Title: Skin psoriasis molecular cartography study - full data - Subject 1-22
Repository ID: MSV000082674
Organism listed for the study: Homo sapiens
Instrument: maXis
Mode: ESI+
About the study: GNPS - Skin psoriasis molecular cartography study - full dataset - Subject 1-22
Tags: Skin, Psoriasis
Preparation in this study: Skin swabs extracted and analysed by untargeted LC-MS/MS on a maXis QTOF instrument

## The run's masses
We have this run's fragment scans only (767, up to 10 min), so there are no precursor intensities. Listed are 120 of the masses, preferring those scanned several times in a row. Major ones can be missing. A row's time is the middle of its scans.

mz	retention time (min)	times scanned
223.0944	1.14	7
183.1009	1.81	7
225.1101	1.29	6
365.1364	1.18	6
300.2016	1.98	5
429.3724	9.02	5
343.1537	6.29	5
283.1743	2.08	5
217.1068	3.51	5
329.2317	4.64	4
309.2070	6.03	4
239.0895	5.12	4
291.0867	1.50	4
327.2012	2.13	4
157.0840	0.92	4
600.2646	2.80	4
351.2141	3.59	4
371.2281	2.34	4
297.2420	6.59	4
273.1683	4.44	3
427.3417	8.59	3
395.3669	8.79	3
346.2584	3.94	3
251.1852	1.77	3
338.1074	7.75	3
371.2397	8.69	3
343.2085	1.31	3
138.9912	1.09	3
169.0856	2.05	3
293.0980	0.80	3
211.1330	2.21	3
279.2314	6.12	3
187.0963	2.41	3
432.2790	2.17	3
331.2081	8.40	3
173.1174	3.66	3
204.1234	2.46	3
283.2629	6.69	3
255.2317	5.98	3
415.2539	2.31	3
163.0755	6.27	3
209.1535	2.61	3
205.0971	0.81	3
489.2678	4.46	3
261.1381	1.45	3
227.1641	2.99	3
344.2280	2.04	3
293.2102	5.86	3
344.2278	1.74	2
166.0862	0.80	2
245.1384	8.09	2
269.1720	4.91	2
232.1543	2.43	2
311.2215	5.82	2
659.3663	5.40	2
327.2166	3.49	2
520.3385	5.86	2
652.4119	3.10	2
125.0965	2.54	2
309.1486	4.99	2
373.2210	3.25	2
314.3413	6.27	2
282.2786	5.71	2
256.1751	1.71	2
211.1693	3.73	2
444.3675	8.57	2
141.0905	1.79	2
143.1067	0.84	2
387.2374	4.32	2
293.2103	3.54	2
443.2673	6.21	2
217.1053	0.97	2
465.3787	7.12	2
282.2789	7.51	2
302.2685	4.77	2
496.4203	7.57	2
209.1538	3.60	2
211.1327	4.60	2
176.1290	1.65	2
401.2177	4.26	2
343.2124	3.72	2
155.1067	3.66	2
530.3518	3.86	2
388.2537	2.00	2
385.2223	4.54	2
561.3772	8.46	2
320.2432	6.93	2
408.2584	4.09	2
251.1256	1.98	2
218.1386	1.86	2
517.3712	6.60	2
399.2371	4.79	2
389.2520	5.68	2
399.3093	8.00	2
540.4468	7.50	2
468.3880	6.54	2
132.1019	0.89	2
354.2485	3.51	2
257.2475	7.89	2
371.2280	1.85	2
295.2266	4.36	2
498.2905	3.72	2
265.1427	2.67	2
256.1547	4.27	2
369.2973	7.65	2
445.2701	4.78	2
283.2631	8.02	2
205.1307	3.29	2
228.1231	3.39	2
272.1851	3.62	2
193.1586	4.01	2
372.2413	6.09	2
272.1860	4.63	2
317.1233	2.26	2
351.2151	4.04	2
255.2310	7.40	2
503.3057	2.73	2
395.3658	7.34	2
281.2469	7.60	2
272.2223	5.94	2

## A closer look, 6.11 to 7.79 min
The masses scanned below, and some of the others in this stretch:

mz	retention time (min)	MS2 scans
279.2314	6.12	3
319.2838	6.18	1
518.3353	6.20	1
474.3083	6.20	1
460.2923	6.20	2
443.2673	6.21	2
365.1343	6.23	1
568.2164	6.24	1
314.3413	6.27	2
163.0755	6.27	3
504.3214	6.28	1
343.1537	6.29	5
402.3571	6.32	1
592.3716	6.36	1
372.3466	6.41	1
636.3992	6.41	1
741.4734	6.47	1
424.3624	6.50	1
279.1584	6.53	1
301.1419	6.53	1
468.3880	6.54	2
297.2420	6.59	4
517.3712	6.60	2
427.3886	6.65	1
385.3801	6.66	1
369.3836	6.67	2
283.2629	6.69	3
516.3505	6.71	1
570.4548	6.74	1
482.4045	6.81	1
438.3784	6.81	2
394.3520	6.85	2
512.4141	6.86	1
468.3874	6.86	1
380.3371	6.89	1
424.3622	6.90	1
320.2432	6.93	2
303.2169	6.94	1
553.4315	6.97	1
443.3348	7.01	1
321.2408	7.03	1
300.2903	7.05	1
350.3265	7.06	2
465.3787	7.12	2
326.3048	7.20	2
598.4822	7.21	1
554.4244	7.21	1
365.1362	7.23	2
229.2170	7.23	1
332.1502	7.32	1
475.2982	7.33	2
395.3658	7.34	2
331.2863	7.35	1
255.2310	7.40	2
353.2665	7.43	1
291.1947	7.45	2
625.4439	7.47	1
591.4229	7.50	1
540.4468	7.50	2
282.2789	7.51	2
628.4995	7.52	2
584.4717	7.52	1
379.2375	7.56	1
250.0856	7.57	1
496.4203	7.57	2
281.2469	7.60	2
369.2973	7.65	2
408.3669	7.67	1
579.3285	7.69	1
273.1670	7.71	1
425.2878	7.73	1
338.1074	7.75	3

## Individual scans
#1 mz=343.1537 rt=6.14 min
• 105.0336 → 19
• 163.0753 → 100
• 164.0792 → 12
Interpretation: Tentatively Di(propylene glycol) dibenzoate, CC(COCC(C)OC(=O)c1ccccc1)OC(=O)c1ccccc1 (C20H22O5, [M+H]+). Class: Benzene and substituted derivatives.
Candidates for C20H22O5 [M+H]+, with the chance of each: Di(propylene glycol) dibenzoate, CC(COCC(C)OC(=O)c1ccccc1)OC(=O)c1ccccc1: 61%; 2-(2-benzoyloxypropoxy)propyl benzoate, CC(COC(=O)c1ccccc1)OCC(C)OC(=O)c1ccccc1: 11%; 3-(3-benzoyloxypropoxy)propyl benzoate, O=C(OCCCOCCCOC(=O)c1ccccc1)c1ccccc1: 10%; 2-(1-benzoyloxypropan-2-yloxy)propyl benzoate, CC(COC(=O)c1ccccc1)OC(C)COC(=O)c1ccccc1: 9%; something else: 9%
Annotated peaks: m/z 163.0753 C10H11O2+; m/z 105.0336 C7H5O+

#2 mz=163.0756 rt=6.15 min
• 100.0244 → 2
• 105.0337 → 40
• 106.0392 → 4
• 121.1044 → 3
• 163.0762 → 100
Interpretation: The ion is C10H11O2+. May be an in-source fragment.
Annotated peaks: m/z 163.0762 C10H11O2+ precursor; m/z 105.0337 C7H5O+

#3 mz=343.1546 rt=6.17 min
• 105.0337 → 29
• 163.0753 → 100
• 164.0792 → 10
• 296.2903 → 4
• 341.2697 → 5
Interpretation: [M+H]+ of C20H22O5; probably Di(propylene glycol) dibenzoate, CC(COCC(C)OC(=O)c1ccccc1)OC(=O)c1ccccc1 or a near isomer. This scan alone may not settle the call.
Candidates for C20H22O5 [M+H]+, with the chance of each: Di(propylene glycol) dibenzoate, CC(COCC(C)OC(=O)c1ccccc1)OC(=O)c1ccccc1: 36%; 2-(2-benzoyloxypropoxy)propyl benzoate, CC(COC(=O)c1ccccc1)OCC(C)OC(=O)c1ccccc1: 14%; 2-(1-benzoyloxypropan-2-yloxy)propyl benzoate, CC(COC(=O)c1ccccc1)OC(C)COC(=O)c1ccccc1: 8%; 3-(3-benzoyloxypropoxy)propyl benzoate, O=C(OCCCOCCCOC(=O)c1ccccc1)c1ccccc1: 6%; something else: 36%
Annotated peaks: m/z 163.0753 C10H11O2+; m/z 105.0337 C7H5O+

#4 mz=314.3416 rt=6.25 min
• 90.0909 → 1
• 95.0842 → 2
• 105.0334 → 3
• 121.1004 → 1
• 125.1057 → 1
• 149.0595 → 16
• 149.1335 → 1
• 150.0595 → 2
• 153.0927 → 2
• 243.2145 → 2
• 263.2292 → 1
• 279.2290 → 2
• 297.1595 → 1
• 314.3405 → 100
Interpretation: Tentative composition C20H44NO+. This spectrum alone may not be enough to confirm it.

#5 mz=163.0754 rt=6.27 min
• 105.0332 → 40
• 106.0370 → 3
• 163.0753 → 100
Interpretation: The ion is C10H11O2+. May be an in-source fragment.
Annotated peaks: m/z 163.0753 C10H11O2+ precursor; m/z 105.0332 C7H5O+

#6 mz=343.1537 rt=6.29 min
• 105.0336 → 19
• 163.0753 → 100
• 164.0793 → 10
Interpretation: Tentatively Di(propylene glycol) dibenzoate, CC(COCC(C)OC(=O)c1ccccc1)OC(=O)c1ccccc1 (C20H22O5, [M+H]+).
Candidates for C20H22O5 [M+H]+, with the chance of each: Di(propylene glycol) dibenzoate, CC(COCC(C)OC(=O)c1ccccc1)OC(=O)c1ccccc1: 61%; 2-(2-benzoyloxypropoxy)propyl benzoate, CC(COC(=O)c1ccccc1)OCC(C)OC(=O)c1ccccc1: 11%; 3-(3-benzoyloxypropoxy)propyl benzoate, O=C(OCCCOCCCOC(=O)c1ccccc1)c1ccccc1: 10%; 2-(1-benzoyloxypropan-2-yloxy)propyl benzoate, CC(COC(=O)c1ccccc1)OC(C)COC(=O)c1ccccc1: 9%; something else: 9%
Annotated peaks: m/z 163.0753 C10H11O2+; m/z 105.0336 C7H5O+

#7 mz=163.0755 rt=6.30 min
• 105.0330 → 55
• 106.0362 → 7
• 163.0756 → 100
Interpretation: The ion is C10H11O2+. May be an in-source fragment.
Annotated peaks: m/z 163.0756 C10H11O2+ precursor; m/z 105.0330 C7H5O+

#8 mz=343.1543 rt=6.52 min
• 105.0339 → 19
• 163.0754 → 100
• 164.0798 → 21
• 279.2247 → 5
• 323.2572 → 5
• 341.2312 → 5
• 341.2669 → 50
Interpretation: [M+H]+ of C20H22O5; probably Di(propylene glycol) dibenzoate, CC(COCC(C)OC(=O)c1ccccc1)OC(=O)c1ccccc1 or a near isomer.
Candidates for C20H22O5 [M+H]+, with the chance of each: Di(propylene glycol) dibenzoate, CC(COCC(C)OC(=O)c1ccccc1)OC(=O)c1ccccc1: 43%; 2-(2-benzoyloxypropoxy)propyl benzoate, CC(COC(=O)c1ccccc1)OCC(C)OC(=O)c1ccccc1: 6%; something else: 51%
Annotated peaks: m/z 163.0754 C10H11O2+; m/z 105.0339 C7H5O+

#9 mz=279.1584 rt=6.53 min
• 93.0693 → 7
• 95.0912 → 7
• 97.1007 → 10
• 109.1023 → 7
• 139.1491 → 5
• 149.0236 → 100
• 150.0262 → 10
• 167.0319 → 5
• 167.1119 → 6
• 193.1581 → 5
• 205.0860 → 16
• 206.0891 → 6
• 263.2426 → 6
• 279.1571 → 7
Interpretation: C16H23O4+; most likely C16H22O4 as [M+H]+. No structure assigned. Class: Benzene and substituted derivatives.
Candidates for C16H22O4 [M+H]+, with the chance of each: Dibutyl phthalate, CCCCOC(=O)c1ccccc1C(=O)OCCCC: 26%; Diisobutyl phthalate, CC(C)COC(=O)c1ccccc1C(=O)OCC(C)C: 5%; Octyl hydrogen phthalate, CCCCCCCCOC(=O)c1ccccc1C(=O)O: 3%; Butyl isobutyl phthalate, CCCCOC(=O)c1ccccc1C(=O)OCC(C)C: 3%; something else: 63%
Annotated peaks: m/z 279.1571 C16H23O4+ precursor; m/z 205.0860 C12H13O3+; m/z 193.1581 C13H21O+; m/z 149.0236 C8H5O3+; m/z 139.1491 C10H19+; m/z 97.1007 C7H13+; m/z 93.0693 C7H9+

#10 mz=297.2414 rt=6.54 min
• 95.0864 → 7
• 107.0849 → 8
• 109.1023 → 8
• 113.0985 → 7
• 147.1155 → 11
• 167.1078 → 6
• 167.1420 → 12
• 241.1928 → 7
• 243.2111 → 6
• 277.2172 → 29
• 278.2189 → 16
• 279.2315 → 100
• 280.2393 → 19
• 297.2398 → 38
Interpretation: The ion is C18H33O3+.
Annotated peaks: m/z 297.2398 C18H33O3+ precursor; m/z 279.2315 C18H31O2+; m/z 243.2111 C18H27+; m/z 167.1078 C10H15O2+; m/z 109.1023 C8H13+; m/z 107.0849 C8H11+; m/z 95.0864 C7H11+

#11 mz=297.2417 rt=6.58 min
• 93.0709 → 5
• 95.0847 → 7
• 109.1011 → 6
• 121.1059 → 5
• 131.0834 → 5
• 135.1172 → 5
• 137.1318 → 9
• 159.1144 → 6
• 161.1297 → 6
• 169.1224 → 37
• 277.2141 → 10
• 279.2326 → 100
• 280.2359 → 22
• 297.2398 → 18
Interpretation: The ion is C18H33O3+. This scan alone may not settle the call.
Annotated peaks: m/z 297.2398 C18H33O3+ precursor; m/z 279.2326 C18H31O2+; m/z 169.1224 C10H17O2+; m/z 137.1318 C10H17+; m/z 135.1172 C10H15+; m/z 109.1011 C8H13+; m/z 95.0847 C7H11+; m/z 93.0709 C7H9+

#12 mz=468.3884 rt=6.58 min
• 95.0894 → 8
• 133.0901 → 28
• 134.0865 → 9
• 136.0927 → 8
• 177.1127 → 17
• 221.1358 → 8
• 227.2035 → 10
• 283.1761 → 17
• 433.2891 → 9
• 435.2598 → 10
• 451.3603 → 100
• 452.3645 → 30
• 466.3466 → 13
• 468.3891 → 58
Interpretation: The ion is C24H54NO7+. This scan alone may not settle the call.

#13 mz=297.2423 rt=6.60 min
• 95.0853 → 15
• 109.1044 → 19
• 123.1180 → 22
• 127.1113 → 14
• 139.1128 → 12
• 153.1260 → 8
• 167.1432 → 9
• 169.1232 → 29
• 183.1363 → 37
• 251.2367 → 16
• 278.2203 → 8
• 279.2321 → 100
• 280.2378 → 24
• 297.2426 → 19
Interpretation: The ion is C18H33O3+. This scan alone may not settle the call.
Annotated peaks: m/z 297.2426 C18H33O3+ precursor; m/z 279.2321 C18H31O2+; m/z 251.2367 C17H31O+; m/z 169.1232 C10H17O2+; m/z 167.1432 C11H19O+; m/z 139.1128 C9H15O+; m/z 127.1113 C8H15O+; m/z 95.0853 C7H11+

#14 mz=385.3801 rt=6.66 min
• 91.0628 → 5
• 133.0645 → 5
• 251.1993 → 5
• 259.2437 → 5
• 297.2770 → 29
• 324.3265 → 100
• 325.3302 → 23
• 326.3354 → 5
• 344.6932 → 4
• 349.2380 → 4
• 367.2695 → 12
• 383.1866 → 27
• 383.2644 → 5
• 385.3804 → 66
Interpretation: Tentative composition C23H49N2O2+. This scan alone may not settle the call.
Candidates for C23H48N2O2 [M+H]+, with the chance of each: N,N-dimethyl-3-(octadecanoylamino)propan-1-amine oxide, CCCCCCCCCCCCCCCCCC(=O)NCCC[N+](C)(C)[O-]: 11%; something else: 89%
Annotated peaks: m/z 385.3804 C23H49N2O2+ precursor; m/z 324.3265 C21H42NO+

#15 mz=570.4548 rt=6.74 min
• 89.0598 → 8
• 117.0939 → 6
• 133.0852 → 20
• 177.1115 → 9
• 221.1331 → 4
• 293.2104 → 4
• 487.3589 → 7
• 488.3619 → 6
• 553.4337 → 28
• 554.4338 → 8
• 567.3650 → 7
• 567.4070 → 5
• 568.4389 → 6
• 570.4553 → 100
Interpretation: C29H64NO9+; most likely C29H60O9 as [M+NH4]+. No structure assigned. This scan alone may not settle the call.
Candidates for C29H60O9 [M+NH4]+, with the chance of each: CCCCCCCCCCCCCOCCOCCOCCOCCOCCOCCOCCOCCO: 24%; CC(C)CCCCCCCCCCOCCOCCOCCOCCOCCOCCOCCOCCO: 5%; something else: 71%
Annotated peaks: m/z 570.4553 C29H64NO9+ precursor; m/z 553.4337 C29H61O9+; m/z 293.2104 C18H29O3+; m/z 221.1331 C17H17+; m/z 177.1115 C8H17O4+; m/z 133.0852 C6H13O3+; m/z 89.0598 C4H9O2+

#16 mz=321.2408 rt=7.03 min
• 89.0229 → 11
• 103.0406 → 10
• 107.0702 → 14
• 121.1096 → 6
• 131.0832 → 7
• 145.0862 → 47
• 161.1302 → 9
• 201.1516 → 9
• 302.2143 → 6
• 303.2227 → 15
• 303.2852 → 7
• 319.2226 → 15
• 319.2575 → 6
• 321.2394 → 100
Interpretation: Tentative composition C18H34NaO3+. Another ion of the same compound would help confirm this.

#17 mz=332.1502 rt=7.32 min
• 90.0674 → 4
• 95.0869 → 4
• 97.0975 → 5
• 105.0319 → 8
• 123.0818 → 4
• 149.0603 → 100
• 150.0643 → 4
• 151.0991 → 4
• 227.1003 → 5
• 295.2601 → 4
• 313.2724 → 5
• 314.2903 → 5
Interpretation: Tentatively Diethylene glycol dibenzoate, O=C(OCCOCCOC(=O)c1ccccc1)c1ccccc1 (C18H18O5, [M+NH4]+). Class: Benzene and substituted derivatives. This scan alone may not settle the call.
Candidates for C18H18O5 [M+NH4]+, with the chance of each: Diethylene glycol dibenzoate, O=C(OCCOCCOC(=O)c1ccccc1)c1ccccc1: 63%; something else: 37%
Annotated peaks: m/z 149.0603 C9H9O2+

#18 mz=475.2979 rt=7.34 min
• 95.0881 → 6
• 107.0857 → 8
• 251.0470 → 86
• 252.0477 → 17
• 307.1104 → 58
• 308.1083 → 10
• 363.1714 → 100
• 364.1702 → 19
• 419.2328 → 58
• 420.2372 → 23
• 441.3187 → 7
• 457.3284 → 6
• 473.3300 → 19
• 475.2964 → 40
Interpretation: Candidate ion formulas, none certain: C28H44O4P+, score 0.10. Small ions: 107.0857 C8H11+.

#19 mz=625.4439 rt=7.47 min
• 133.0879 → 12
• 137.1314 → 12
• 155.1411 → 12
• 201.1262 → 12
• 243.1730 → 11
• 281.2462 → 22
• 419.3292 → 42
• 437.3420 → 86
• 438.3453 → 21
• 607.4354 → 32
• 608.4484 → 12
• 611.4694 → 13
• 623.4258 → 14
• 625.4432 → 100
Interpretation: Precursor loses H2O to 607.4354.

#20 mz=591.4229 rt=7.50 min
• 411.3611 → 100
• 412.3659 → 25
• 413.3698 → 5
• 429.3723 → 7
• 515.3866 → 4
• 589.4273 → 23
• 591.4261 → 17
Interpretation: C35H59O7+; most likely C35H58O7 as [M+H]+. No structure assigned.
Candidates for C35H58O7 [M+H]+, with the chance of each: CCC(CCC(C)C1CCC2C3C(=O)C=C4CC(OC5OC(CO)C(O)C(O)C5O)CCC4(C)C3CCC12C)C(C)C: 47%; something else: 53%
Annotated peaks: m/z 591.4261 C35H59O7+ precursor; m/z 429.3723 C29H49O2+; m/z 411.3611 C29H47O+

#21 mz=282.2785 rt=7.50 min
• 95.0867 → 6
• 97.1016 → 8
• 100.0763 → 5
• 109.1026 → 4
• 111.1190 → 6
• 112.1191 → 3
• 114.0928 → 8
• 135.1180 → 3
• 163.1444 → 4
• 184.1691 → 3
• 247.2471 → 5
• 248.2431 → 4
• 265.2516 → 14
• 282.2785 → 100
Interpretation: The ion is C18H36NO+.

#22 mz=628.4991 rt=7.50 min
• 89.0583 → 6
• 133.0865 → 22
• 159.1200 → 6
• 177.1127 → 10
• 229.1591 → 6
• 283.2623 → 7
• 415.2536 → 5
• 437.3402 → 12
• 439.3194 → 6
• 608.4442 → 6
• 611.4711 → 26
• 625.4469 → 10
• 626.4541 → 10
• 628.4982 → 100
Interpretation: C32H70NO10+; most likely C32H66O10 as [M+NH4]+. No structure assigned.

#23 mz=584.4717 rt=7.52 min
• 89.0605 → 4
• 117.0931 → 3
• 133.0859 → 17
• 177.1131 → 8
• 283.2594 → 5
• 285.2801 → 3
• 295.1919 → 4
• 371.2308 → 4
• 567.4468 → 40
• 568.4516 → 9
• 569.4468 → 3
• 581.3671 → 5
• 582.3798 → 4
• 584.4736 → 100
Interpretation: C30H66NO9+; most likely C30H62O9 as [M+NH4]+. No structure assigned.
Candidates for C30H62O9 [M+NH4]+, with the chance of each: CCCCCCCCCCCCCCOCCOCCOCCOCCOCCOCCOCCOCCO: 51%; something else: 49%
Annotated peaks: m/z 584.4736 C30H66NO9+ precursor; m/z 567.4468 C30H63O9+; m/z 295.1919 C17H27O4+; m/z 285.2801 C18H37O2+; m/z 177.1131 C8H17O4+; m/z 133.0859 C6H13O3+; m/z 89.0605 C4H9O2+

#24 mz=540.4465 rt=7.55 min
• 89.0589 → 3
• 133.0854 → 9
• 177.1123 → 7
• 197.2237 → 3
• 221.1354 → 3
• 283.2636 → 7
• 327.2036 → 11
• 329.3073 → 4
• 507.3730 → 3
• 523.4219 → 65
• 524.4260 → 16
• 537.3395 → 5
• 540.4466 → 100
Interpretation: Tentative composition C28H62NO8+. Another ion of the same compound would help confirm this.
Annotated peaks: m/z 540.4466 C28H62NO8+ precursor; m/z 523.4219 C28H59O8+; m/z 283.2636 C18H35O2+

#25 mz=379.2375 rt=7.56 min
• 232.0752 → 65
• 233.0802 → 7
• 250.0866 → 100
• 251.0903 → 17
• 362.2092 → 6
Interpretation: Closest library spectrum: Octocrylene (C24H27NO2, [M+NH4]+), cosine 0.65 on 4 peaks; too weak to name it. Candidate ion formulas, none certain: C24H31N2O2+, score 0.68. The first would be C24H30N2O2 as [M+H]+.

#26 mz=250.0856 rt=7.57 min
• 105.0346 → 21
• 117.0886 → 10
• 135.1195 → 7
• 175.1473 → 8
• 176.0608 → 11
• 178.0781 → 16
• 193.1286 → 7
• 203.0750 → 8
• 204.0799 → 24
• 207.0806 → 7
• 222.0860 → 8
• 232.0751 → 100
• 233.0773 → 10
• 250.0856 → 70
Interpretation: Tentative composition C16H12NO2+. This spectrum alone may not be enough to confirm it.
Annotated peaks: m/z 250.0856 C16H12NO2+ precursor; m/z 232.0751 C16H10NO+; m/z 207.0806 C15H11O+; m/z 178.0781 C14H10+•; m/z 105.0346 C7H5O+

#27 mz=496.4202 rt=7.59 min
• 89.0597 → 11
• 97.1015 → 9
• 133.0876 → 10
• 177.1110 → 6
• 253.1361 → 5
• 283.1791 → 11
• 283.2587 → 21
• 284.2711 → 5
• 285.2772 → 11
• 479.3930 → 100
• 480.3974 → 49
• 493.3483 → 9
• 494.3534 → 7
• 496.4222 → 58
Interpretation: [M+NH4]+ of C26H54O7; a weak lead is 3,6,9,12,15,18-Hexaoxadotriacontan-1-ol, CCCCCCCCCCCCCCOCCOCCOCCOCCOCCOCCO or something close to it. This scan alone may not settle the call.
Annotated peaks: m/z 496.4222 C26H58NO7+ precursor; m/z 479.3930 C26H55O7+; m/z 97.1015 C7H13+

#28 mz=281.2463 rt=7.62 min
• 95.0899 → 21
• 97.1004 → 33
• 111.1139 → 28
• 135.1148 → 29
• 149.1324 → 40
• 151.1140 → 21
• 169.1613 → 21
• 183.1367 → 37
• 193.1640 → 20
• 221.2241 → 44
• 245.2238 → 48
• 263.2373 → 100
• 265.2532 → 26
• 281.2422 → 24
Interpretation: Tentative composition C18H33O2+. Much of the strong signal is not assigned to this ion.

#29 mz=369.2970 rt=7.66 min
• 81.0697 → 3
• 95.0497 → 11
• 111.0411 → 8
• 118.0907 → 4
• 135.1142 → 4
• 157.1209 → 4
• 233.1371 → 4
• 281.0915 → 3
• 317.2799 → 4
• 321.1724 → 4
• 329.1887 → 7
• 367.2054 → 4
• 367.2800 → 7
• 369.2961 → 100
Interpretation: The ion is C20H42NaO4+. Another ion of the same compound would help confirm this.

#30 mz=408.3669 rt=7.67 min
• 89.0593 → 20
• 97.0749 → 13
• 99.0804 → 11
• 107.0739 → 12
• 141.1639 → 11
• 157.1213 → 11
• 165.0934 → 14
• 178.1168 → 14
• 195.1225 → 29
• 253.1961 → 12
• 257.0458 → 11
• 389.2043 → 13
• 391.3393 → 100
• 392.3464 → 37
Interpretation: Tentative composition C22H50NO5+. This scan alone may not settle the call.

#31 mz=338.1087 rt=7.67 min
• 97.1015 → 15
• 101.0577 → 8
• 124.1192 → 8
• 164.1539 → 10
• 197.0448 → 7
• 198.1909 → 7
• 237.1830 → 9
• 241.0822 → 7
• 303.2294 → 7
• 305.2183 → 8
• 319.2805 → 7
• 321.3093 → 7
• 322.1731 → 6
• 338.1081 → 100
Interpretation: Small ions: 97.1015 C7H13+.

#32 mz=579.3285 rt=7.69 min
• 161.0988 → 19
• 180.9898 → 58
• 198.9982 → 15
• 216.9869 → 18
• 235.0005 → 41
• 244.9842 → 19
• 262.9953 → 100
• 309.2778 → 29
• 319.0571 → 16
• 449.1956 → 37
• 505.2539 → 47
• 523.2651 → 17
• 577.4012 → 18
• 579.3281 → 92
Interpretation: Tentative composition C28H52O10P+.
Annotated peaks: m/z 579.3281 C28H52O10P+ precursor; m/z 523.2651 C24H44O10P+; m/z 449.1956 C20H34O9P+; m/z 262.9953 C8H8O8P+; m/z 244.9842 C8H6O7P+; m/z 235.0005 C7H8O7P+; m/z 180.9898 C4H6O6P+

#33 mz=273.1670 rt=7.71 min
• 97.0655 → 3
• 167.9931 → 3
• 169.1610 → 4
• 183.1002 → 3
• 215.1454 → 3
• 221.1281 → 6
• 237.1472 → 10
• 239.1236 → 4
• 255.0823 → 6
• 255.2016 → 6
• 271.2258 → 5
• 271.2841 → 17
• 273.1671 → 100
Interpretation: Precursor loses 2 H2O to 237.1472.

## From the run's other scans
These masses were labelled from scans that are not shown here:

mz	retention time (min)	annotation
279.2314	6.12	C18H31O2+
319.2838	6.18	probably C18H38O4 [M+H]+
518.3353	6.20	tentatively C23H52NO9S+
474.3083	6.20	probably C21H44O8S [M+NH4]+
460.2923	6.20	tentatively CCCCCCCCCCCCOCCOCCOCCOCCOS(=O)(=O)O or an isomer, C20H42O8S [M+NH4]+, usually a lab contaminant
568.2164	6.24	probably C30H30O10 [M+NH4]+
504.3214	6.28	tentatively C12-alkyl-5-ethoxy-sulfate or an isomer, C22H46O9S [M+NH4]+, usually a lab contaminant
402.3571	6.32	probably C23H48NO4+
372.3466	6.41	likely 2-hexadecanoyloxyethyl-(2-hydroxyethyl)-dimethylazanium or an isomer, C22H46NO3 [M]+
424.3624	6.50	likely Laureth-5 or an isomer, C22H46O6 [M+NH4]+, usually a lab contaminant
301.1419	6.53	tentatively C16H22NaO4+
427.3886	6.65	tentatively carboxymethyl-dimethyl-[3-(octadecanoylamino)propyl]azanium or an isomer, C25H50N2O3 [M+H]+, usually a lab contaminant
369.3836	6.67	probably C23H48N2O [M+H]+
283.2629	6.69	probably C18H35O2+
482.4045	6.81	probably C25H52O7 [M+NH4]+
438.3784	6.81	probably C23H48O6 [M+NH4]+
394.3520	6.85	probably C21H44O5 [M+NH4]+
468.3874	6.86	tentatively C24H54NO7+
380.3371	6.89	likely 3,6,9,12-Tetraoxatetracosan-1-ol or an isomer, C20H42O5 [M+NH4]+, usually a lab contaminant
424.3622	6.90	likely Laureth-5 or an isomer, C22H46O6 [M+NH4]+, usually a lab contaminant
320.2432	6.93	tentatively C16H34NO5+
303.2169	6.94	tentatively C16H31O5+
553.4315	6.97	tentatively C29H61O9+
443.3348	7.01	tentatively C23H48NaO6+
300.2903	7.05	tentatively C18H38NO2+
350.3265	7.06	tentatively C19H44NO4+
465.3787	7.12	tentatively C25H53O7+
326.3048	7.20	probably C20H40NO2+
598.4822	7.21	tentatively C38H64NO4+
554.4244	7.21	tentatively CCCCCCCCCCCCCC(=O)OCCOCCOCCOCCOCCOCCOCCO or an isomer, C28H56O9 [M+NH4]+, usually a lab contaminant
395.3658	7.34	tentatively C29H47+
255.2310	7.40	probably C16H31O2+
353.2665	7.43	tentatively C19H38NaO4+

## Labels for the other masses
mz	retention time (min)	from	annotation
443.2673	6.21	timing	probably [M+H]+ of the molecule that gives 460.2923 (tentatively CCCCCCCCCCCCOCCOCCOCCOCCOS(=O)(=O)O or an isomer), usually a lab contaminant
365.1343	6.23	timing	probably [M+Na]+ of the molecule that gives 343.1537 (likely Di(propylene glycol) dibenzoate or an isomer), usually a lab contaminant
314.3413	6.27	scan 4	tentatively C20H44NO+
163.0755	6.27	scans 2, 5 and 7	C10H11O2+
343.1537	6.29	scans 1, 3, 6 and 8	likely Di(propylene glycol) dibenzoate or an isomer, C20H22O5 [M+H]+, usually a lab contaminant
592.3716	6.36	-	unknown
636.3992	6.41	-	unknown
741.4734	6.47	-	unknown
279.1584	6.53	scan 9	probably C16H22O4 [M+H]+
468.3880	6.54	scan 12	probably C24H54NO7+
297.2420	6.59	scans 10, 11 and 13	C18H33O3+
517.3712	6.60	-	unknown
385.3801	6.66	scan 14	tentatively C23H49N2O2+
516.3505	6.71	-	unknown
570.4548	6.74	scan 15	probably C29H60O9 [M+NH4]+
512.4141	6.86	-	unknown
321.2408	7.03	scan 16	tentatively C18H34NaO3+
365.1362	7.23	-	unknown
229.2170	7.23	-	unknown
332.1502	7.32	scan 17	tentatively Diethylene glycol dibenzoate, C18H18O5 [M+NH4]+, usually a lab contaminant
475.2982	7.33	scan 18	unknown
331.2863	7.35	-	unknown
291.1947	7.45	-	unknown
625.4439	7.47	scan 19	unknown
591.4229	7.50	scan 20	probably C35H58O7 [M+H]+
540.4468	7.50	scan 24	tentatively C28H62NO8+
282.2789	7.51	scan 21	probably C18H36NO+
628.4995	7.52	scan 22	probably C32H66O10 [M+NH4]+
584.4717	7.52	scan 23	probably C30H62O9 [M+NH4]+
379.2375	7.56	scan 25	unknown
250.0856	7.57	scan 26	tentatively C16H12NO2+
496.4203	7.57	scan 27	tentatively 3,6,9,12,15,18-Hexaoxadotriacontan-1-ol or an isomer, C26H54O7 [M+NH4]+, usually a lab contaminant
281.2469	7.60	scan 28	tentatively C18H33O2+ (the spectrum may be mixed)
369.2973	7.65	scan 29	probably C20H42NaO4+
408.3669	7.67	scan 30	tentatively C22H50NO5+
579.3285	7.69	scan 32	tentatively C28H52O10P+
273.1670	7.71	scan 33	unknown
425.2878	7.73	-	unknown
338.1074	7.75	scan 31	unknown

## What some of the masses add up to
- At 6.20 min, 2 masses probably come from one molecule, tentatively CCCCCCCCCCCCOCCOCCOCCOCCOS(=O)(=O)O or an isomer (C20H42O8S), usually a lab contaminant: 460.2923 [M+NH4]+ and 443.2673 [M+H]+.
- At 6.29 min, 2 masses probably come from one molecule, likely Di(propylene glycol) dibenzoate or an isomer (C20H22O5), usually a lab contaminant: 343.1537 [M+H]+ and 365.1343 [M+Na]+.